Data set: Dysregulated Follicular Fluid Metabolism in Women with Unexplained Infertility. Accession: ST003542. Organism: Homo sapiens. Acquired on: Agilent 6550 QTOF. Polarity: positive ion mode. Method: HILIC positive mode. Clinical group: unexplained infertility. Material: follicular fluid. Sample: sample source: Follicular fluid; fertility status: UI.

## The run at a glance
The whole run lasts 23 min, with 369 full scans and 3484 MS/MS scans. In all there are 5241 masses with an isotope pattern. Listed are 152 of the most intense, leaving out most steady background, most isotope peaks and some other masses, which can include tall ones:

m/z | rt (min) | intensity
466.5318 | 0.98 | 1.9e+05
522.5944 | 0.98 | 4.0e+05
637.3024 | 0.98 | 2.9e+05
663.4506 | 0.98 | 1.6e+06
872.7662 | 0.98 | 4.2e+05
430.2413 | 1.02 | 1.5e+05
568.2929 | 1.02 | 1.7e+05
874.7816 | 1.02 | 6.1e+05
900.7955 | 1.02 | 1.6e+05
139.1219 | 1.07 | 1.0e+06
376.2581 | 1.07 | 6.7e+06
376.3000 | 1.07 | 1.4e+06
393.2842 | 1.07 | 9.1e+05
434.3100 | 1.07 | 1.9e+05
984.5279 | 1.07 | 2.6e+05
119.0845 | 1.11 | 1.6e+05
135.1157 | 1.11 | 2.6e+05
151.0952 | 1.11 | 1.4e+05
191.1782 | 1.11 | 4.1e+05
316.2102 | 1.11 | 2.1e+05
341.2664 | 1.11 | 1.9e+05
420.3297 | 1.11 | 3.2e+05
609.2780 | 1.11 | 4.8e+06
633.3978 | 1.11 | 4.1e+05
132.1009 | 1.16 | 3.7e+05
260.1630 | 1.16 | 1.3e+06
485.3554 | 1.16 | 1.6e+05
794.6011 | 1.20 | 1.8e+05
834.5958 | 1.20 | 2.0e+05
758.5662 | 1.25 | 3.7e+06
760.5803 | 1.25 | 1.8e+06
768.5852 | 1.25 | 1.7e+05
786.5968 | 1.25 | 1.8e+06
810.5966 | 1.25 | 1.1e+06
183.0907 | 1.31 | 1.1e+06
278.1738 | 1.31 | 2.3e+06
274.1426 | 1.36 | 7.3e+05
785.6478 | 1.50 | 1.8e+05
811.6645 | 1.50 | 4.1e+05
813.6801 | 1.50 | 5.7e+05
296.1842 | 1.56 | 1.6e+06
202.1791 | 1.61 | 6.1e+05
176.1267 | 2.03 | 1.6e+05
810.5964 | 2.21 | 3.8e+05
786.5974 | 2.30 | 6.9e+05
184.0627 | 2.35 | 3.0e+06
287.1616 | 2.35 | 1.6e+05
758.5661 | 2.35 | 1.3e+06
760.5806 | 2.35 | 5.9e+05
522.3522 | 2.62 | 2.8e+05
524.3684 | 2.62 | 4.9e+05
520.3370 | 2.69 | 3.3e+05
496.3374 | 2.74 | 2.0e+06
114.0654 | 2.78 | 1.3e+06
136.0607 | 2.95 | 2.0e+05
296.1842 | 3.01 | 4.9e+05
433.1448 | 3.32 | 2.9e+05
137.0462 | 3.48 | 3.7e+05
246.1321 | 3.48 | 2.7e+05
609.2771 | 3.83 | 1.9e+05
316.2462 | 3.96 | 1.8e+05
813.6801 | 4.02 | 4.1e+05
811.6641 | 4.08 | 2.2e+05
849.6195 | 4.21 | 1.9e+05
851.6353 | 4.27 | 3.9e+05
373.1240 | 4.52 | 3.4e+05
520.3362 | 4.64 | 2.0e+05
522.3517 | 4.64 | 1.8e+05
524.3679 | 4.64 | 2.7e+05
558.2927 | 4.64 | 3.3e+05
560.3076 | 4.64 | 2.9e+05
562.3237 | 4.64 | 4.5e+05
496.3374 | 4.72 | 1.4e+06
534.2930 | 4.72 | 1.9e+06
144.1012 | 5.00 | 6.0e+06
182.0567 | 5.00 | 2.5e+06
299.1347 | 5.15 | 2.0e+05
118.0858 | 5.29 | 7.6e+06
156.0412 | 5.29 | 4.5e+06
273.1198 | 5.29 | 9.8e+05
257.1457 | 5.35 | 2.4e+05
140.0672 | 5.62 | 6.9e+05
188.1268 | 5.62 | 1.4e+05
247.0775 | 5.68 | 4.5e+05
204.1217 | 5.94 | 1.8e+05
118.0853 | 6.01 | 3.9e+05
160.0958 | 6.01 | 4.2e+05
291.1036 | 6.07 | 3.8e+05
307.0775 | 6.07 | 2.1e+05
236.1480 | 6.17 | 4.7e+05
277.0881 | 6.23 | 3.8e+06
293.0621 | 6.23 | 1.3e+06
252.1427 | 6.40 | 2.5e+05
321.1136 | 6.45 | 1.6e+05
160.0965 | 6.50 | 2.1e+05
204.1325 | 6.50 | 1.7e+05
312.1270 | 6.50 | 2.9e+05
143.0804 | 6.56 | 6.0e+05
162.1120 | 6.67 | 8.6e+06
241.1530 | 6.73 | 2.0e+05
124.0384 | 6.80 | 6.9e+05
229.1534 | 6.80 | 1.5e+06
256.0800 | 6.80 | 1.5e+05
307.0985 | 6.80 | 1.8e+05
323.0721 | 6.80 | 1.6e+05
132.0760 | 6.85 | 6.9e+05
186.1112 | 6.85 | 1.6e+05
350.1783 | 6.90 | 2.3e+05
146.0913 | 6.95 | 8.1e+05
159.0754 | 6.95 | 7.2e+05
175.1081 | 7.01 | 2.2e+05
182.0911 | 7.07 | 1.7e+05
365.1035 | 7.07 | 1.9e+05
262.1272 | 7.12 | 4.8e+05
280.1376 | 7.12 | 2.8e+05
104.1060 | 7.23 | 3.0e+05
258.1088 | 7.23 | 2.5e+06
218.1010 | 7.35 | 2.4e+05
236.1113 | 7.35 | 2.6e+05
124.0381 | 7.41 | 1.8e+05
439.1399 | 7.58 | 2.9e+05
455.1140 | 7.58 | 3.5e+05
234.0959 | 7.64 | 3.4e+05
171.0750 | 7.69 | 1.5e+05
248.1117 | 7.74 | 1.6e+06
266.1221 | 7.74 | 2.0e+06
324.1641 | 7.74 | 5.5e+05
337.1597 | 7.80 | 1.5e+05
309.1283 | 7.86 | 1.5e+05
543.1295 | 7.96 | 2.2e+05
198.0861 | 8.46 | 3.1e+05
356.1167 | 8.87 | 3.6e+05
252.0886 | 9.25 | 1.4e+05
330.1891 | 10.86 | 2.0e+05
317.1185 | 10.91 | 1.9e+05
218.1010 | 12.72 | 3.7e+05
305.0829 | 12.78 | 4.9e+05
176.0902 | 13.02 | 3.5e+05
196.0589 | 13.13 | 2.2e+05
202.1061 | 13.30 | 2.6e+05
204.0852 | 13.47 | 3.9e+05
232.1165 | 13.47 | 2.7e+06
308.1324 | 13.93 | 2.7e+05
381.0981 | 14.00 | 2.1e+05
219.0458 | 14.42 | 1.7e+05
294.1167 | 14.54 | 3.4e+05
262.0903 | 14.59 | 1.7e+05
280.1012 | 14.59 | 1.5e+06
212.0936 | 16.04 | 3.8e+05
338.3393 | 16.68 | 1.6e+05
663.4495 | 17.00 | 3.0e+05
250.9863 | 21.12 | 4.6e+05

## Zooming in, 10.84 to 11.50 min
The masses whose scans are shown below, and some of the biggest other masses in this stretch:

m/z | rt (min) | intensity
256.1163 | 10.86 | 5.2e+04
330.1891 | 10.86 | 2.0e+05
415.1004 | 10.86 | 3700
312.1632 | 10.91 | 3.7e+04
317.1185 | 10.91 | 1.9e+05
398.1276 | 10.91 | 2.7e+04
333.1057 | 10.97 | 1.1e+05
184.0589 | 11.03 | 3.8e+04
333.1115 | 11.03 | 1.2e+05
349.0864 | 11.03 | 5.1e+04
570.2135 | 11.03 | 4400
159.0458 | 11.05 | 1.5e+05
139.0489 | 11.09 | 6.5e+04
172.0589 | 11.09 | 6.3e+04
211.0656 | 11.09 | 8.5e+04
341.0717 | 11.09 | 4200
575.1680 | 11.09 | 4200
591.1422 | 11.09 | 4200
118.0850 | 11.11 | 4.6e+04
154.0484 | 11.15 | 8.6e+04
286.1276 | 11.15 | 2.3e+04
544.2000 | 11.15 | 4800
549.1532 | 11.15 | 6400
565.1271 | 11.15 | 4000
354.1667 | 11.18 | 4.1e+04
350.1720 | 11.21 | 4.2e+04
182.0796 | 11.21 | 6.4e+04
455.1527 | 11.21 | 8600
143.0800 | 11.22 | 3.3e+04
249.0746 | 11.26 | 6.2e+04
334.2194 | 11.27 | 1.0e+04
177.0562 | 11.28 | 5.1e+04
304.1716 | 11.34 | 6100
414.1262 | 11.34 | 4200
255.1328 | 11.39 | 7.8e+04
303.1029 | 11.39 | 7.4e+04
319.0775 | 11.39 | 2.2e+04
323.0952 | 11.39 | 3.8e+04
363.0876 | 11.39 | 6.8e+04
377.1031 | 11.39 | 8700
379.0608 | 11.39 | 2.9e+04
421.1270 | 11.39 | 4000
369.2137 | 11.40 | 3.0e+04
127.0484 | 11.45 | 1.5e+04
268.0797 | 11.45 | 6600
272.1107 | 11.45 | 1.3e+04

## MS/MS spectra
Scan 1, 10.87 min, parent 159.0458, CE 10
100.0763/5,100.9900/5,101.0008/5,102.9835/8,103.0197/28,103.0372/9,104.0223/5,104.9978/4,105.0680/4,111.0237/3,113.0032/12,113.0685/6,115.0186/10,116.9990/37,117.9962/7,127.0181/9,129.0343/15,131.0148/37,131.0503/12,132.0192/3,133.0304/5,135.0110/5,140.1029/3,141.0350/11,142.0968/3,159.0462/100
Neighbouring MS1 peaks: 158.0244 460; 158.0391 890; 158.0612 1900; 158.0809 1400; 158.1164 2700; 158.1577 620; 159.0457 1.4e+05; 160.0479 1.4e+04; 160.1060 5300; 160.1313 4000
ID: The ion is C7H11O2S+. Possibly formed in the source. Confidence 0.90.

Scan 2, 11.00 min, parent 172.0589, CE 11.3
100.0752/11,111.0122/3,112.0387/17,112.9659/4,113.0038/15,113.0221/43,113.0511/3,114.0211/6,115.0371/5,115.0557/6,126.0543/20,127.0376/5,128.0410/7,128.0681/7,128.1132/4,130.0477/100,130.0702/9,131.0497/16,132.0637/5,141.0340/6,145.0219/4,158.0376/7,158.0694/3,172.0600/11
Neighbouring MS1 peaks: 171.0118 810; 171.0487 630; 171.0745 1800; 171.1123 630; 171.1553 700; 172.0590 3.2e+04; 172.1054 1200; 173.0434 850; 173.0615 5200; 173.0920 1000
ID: Losses from the precursor: C2H2O to 130.0477, CH2O2 to 126.0543, C2H4O2 to 112.0387. Ion formula probably C7H10NO4+. Confidence 0.60.

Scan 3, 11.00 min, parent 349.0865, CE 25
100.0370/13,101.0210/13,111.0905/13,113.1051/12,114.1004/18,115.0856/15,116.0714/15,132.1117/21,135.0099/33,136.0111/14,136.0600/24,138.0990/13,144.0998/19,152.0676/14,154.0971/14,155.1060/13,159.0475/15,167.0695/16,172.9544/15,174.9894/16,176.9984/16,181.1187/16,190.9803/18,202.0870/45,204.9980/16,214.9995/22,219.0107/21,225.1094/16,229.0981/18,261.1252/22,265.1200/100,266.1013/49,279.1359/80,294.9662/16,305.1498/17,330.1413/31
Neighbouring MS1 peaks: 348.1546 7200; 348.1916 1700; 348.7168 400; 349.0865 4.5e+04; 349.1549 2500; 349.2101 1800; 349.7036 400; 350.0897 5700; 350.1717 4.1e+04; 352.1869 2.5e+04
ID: Fragments with one fitting formula: 136.0600 C5H6N5+, 132.1117 C5H14N3O+, 115.0856 C5H11N2O+, 111.0905 C6H11N2+. Possible markers: 136.0600 (protonated adenine).

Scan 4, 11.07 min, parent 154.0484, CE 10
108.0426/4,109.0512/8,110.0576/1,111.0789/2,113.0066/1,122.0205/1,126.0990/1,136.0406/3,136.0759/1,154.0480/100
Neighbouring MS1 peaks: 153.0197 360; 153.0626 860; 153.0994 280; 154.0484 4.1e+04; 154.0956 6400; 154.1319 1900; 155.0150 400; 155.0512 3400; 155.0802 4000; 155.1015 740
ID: Losses from the precursor: CO2 to 110.0576, CH2O2 to 108.0426. Ion formula probably C7H8NO3+. The call may need more than this one scan. Confidence 0.63.
Possible structures for C7H7NO3 [M+H]+ (probability):
5-Aminosalicylic acid, Nc1ccc(O)c(C(=O)O)c1 (0.15)
O=C1C=CC(CO)=CC1=NO (0.05)
2-Amino-5-hydroxybenzoic acid, Nc1ccc(O)cc1C(=O)O (0.05)
other (0.75)

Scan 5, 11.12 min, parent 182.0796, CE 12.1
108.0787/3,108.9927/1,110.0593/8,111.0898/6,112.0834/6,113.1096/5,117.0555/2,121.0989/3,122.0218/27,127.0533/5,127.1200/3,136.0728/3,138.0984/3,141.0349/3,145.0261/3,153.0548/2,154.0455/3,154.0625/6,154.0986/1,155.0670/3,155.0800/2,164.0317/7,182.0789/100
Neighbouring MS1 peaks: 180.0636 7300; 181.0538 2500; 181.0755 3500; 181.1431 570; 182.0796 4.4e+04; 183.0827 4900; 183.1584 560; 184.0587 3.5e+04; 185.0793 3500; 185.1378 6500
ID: Losses from the precursor: C2H2O3 to 108.0787. Fragments with one fitting formula: 110.0593 C6H8NO+.

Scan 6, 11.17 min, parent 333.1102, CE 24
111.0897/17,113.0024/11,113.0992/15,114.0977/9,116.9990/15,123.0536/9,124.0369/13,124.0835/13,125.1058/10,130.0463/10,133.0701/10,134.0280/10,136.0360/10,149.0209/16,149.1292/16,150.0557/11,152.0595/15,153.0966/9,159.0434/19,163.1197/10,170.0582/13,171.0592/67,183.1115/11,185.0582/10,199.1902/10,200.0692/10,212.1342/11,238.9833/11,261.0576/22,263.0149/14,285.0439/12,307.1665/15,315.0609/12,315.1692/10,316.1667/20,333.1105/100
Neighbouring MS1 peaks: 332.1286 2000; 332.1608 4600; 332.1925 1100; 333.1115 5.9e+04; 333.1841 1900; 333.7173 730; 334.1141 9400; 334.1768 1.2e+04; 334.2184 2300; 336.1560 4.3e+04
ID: Losses from the precursor: C6H10O5 to 171.0592. Fragments with one fitting formula: 125.1058 C7H13N2+.

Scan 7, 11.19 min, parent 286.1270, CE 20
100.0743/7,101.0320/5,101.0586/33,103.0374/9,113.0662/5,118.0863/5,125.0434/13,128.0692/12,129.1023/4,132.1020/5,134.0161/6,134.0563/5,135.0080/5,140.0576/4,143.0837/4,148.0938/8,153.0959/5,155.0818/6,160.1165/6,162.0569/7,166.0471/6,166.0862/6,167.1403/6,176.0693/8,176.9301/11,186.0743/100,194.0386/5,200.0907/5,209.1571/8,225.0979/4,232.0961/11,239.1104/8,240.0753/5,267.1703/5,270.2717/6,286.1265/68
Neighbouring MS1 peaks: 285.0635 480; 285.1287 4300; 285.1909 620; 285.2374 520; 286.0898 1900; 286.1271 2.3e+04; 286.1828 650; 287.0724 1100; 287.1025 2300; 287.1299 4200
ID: Losses from the precursor: 3 H2O to 232.0961. Fragments with one fitting formula: 128.0692 C6H10NO2+, 101.0586 C5H9O2+, 100.0743 C5H10NO+. Tentative formulas, best first: C13H20NO6+ 0.45.

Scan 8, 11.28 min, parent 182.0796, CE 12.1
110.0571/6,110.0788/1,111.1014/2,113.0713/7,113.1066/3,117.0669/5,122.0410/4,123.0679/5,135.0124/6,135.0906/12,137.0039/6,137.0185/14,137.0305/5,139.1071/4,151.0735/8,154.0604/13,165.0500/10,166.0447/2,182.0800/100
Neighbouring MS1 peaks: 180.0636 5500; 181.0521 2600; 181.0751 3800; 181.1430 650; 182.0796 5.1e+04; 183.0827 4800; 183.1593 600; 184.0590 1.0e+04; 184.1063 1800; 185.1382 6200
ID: No annotation.

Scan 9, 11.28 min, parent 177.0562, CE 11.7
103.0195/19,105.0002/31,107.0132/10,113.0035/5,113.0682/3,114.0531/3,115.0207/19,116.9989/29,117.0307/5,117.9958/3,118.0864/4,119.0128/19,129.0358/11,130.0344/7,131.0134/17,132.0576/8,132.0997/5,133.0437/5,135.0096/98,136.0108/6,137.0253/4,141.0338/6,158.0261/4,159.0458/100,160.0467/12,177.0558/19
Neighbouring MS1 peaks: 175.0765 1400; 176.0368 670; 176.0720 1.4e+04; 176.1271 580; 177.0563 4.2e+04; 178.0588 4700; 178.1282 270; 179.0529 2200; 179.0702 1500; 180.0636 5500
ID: Probably not a sample metabolite as such: aluminium adduct ion, AlC5H12NO4+. Confidence 0.73.

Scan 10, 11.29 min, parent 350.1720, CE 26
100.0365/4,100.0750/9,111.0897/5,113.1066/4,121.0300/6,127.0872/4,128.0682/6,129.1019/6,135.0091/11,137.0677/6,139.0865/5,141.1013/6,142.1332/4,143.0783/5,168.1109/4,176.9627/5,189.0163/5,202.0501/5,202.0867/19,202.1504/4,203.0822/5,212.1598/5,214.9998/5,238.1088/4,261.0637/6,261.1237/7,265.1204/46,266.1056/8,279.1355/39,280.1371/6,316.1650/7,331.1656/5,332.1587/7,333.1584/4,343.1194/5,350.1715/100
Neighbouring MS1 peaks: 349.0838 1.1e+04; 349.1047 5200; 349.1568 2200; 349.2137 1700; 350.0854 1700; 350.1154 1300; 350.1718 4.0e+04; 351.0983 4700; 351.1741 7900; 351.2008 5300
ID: Fragments with one fitting formula: 113.1066 C6H13N2+, 100.0750 C5H10NO+.

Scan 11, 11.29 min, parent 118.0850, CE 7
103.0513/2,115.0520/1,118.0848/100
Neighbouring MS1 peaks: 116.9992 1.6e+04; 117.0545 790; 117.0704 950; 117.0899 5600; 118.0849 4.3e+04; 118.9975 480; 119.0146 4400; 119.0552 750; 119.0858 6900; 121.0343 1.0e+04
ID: The ion is C5H12NO2+. This scan alone may not settle the call.

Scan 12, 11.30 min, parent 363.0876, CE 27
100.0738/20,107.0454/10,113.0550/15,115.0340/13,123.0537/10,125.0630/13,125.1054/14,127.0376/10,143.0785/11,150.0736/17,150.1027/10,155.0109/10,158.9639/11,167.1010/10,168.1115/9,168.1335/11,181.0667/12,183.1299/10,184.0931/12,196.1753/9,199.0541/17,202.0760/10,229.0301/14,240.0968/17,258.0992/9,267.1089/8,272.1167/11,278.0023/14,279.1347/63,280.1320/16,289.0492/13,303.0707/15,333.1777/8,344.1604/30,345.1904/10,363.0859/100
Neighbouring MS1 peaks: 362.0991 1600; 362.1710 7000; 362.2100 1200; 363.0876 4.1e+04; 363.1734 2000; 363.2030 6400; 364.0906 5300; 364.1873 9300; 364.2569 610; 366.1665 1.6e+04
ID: Fragments with one fitting formula: 168.1115 C8H14N3O+, 127.0376 C6H7O3+, 123.0537 C6H7N2O+.

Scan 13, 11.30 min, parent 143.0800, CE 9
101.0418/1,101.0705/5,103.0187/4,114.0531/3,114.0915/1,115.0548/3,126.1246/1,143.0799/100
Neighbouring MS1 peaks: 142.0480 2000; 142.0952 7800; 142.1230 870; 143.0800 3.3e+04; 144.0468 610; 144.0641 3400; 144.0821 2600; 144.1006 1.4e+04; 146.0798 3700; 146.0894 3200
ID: Losses from the precursor: C2H2O to 101.0705. Ion formula probably C6H11N2O2+. Possibly formed in the source.

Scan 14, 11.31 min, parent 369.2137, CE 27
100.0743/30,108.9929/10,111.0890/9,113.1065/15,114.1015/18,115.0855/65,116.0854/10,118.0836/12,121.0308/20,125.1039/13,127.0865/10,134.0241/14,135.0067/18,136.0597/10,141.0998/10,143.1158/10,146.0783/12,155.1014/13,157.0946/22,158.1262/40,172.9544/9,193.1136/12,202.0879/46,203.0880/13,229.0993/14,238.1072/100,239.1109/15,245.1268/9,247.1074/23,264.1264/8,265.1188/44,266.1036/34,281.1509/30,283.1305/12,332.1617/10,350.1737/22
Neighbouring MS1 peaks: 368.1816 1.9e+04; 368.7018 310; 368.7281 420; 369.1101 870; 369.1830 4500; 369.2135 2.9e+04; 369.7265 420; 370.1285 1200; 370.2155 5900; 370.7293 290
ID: Fragments with one fitting formula: 115.0855 C5H11N2O+, 114.1015 C5H12N3+, 113.1065 C6H13N2+, 100.0743 C5H10NO+.

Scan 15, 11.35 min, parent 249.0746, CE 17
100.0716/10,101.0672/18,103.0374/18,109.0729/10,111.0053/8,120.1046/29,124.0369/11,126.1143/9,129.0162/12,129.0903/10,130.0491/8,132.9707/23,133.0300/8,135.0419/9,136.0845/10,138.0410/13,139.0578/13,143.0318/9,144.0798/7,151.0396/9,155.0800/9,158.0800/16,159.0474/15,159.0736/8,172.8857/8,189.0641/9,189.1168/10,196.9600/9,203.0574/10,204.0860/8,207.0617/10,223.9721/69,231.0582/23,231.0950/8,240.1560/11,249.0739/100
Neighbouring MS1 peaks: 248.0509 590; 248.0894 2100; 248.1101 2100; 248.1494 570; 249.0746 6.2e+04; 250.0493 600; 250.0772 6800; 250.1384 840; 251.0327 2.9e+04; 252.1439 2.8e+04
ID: Fragments with one fitting formula: 158.0800 C7H12NO3+, 155.0800 C7H11N2O2+.

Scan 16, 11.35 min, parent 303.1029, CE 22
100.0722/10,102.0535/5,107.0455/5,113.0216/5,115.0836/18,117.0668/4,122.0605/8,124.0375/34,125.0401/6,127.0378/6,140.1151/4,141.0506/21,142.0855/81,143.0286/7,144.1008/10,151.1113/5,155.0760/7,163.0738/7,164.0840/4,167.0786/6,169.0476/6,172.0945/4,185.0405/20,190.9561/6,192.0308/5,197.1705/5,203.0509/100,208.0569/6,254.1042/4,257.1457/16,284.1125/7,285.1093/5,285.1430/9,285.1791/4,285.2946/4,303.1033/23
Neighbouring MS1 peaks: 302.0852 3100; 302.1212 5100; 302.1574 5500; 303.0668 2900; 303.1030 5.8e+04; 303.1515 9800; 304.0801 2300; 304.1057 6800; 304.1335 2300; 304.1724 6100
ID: Losses from the precursor: C6H10O5 to 141.0506. Fragments with one fitting formula: 127.0378 C6H7O3+.

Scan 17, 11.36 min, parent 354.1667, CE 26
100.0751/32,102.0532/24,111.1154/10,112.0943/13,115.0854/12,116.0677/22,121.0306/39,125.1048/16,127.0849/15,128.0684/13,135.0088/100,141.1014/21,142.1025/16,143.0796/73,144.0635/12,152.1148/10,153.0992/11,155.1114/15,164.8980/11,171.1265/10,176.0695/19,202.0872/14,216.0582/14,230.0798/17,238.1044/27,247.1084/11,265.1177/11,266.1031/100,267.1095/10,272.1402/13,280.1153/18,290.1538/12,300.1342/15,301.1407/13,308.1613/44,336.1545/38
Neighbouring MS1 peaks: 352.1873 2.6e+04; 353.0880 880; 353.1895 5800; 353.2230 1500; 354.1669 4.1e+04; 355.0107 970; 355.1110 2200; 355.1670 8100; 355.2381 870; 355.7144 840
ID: Losses from the precursor: H2O to 336.1545, CH2O2 to 308.1613, 3 H2O to 300.1342. Fragments with one fitting formula: 127.0849 C6H11N2O+, 115.0854 C5H11N2O+, 111.1154 C8H15+, 100.0751 C5H10NO+.

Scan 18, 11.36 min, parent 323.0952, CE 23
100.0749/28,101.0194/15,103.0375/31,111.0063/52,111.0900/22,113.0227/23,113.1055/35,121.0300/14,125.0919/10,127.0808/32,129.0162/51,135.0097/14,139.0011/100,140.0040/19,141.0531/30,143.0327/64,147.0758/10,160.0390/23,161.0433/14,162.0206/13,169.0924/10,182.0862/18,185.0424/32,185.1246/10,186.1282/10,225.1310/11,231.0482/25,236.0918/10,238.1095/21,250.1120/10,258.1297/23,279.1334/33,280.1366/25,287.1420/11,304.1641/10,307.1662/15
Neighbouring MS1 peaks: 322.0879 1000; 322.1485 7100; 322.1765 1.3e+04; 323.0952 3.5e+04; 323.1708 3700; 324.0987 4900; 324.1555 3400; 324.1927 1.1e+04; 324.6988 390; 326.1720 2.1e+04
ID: Losses from the precursor: C6H10O5 to 161.0433, C6H12O6 to 143.0327. Assigned ions: 185.0424 C8H9O5+, 143.0327 C6H7O4+, 129.0162 C5H5O4+, 111.0063 C5H3O3+. Ion formula probably C12H19O10+.

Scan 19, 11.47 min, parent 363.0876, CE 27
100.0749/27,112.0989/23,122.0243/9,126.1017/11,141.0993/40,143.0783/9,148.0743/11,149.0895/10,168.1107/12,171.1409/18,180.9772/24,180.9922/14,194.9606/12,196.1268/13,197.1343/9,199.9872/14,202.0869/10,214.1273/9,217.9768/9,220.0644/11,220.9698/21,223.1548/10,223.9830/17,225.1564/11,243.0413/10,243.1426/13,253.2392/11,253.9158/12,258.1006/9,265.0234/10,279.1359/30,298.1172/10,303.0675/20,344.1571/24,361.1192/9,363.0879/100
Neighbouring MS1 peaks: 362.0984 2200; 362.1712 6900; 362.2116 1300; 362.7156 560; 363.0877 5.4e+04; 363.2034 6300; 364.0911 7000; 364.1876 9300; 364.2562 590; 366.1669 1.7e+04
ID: Fragments with one fitting formula: 126.1017 C6H12N3+, 100.0749 C5H10NO+.

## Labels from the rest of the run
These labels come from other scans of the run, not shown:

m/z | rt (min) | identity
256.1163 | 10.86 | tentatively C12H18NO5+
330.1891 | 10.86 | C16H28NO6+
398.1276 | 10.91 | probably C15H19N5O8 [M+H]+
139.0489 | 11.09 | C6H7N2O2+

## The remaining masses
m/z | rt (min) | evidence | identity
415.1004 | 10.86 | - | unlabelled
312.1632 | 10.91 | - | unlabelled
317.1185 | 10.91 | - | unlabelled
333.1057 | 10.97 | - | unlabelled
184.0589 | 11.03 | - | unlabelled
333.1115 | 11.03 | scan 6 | unlabelled
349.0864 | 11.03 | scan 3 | unlabelled
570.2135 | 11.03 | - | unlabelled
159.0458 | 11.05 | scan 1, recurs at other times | probably C7H11O2S+ (perhaps background, or a peak's tail)
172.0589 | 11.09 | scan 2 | tentatively C7H10NO4+
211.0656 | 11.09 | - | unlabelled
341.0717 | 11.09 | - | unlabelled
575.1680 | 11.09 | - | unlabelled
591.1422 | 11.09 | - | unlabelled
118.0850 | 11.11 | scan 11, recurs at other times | probably C5H12NO2+ (perhaps background, or a peak's tail)
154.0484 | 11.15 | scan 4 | tentatively C7H8NO3+
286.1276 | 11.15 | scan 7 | unlabelled
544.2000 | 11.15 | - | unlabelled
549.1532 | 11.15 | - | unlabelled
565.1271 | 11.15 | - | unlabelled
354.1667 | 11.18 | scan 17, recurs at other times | unlabelled (perhaps background, or a peak's tail)
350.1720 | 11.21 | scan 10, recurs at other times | unlabelled (perhaps background, or a peak's tail)
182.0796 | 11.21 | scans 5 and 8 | unlabelled
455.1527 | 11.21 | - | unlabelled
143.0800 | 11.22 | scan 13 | tentatively C6H11N2O2+
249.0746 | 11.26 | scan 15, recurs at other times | unlabelled (perhaps background, or a peak's tail)
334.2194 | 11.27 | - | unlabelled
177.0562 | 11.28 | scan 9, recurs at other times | probably an aluminium adduct ion (perhaps background, or a peak's tail)
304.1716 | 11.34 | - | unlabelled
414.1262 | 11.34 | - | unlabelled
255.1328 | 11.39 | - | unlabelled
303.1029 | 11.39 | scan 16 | unlabelled
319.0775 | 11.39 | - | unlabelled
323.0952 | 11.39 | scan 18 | tentatively C12H19O10+
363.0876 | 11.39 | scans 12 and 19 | unlabelled
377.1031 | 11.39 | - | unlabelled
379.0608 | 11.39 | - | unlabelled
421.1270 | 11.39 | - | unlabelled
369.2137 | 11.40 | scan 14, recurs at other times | unlabelled (perhaps background, or a peak's tail)
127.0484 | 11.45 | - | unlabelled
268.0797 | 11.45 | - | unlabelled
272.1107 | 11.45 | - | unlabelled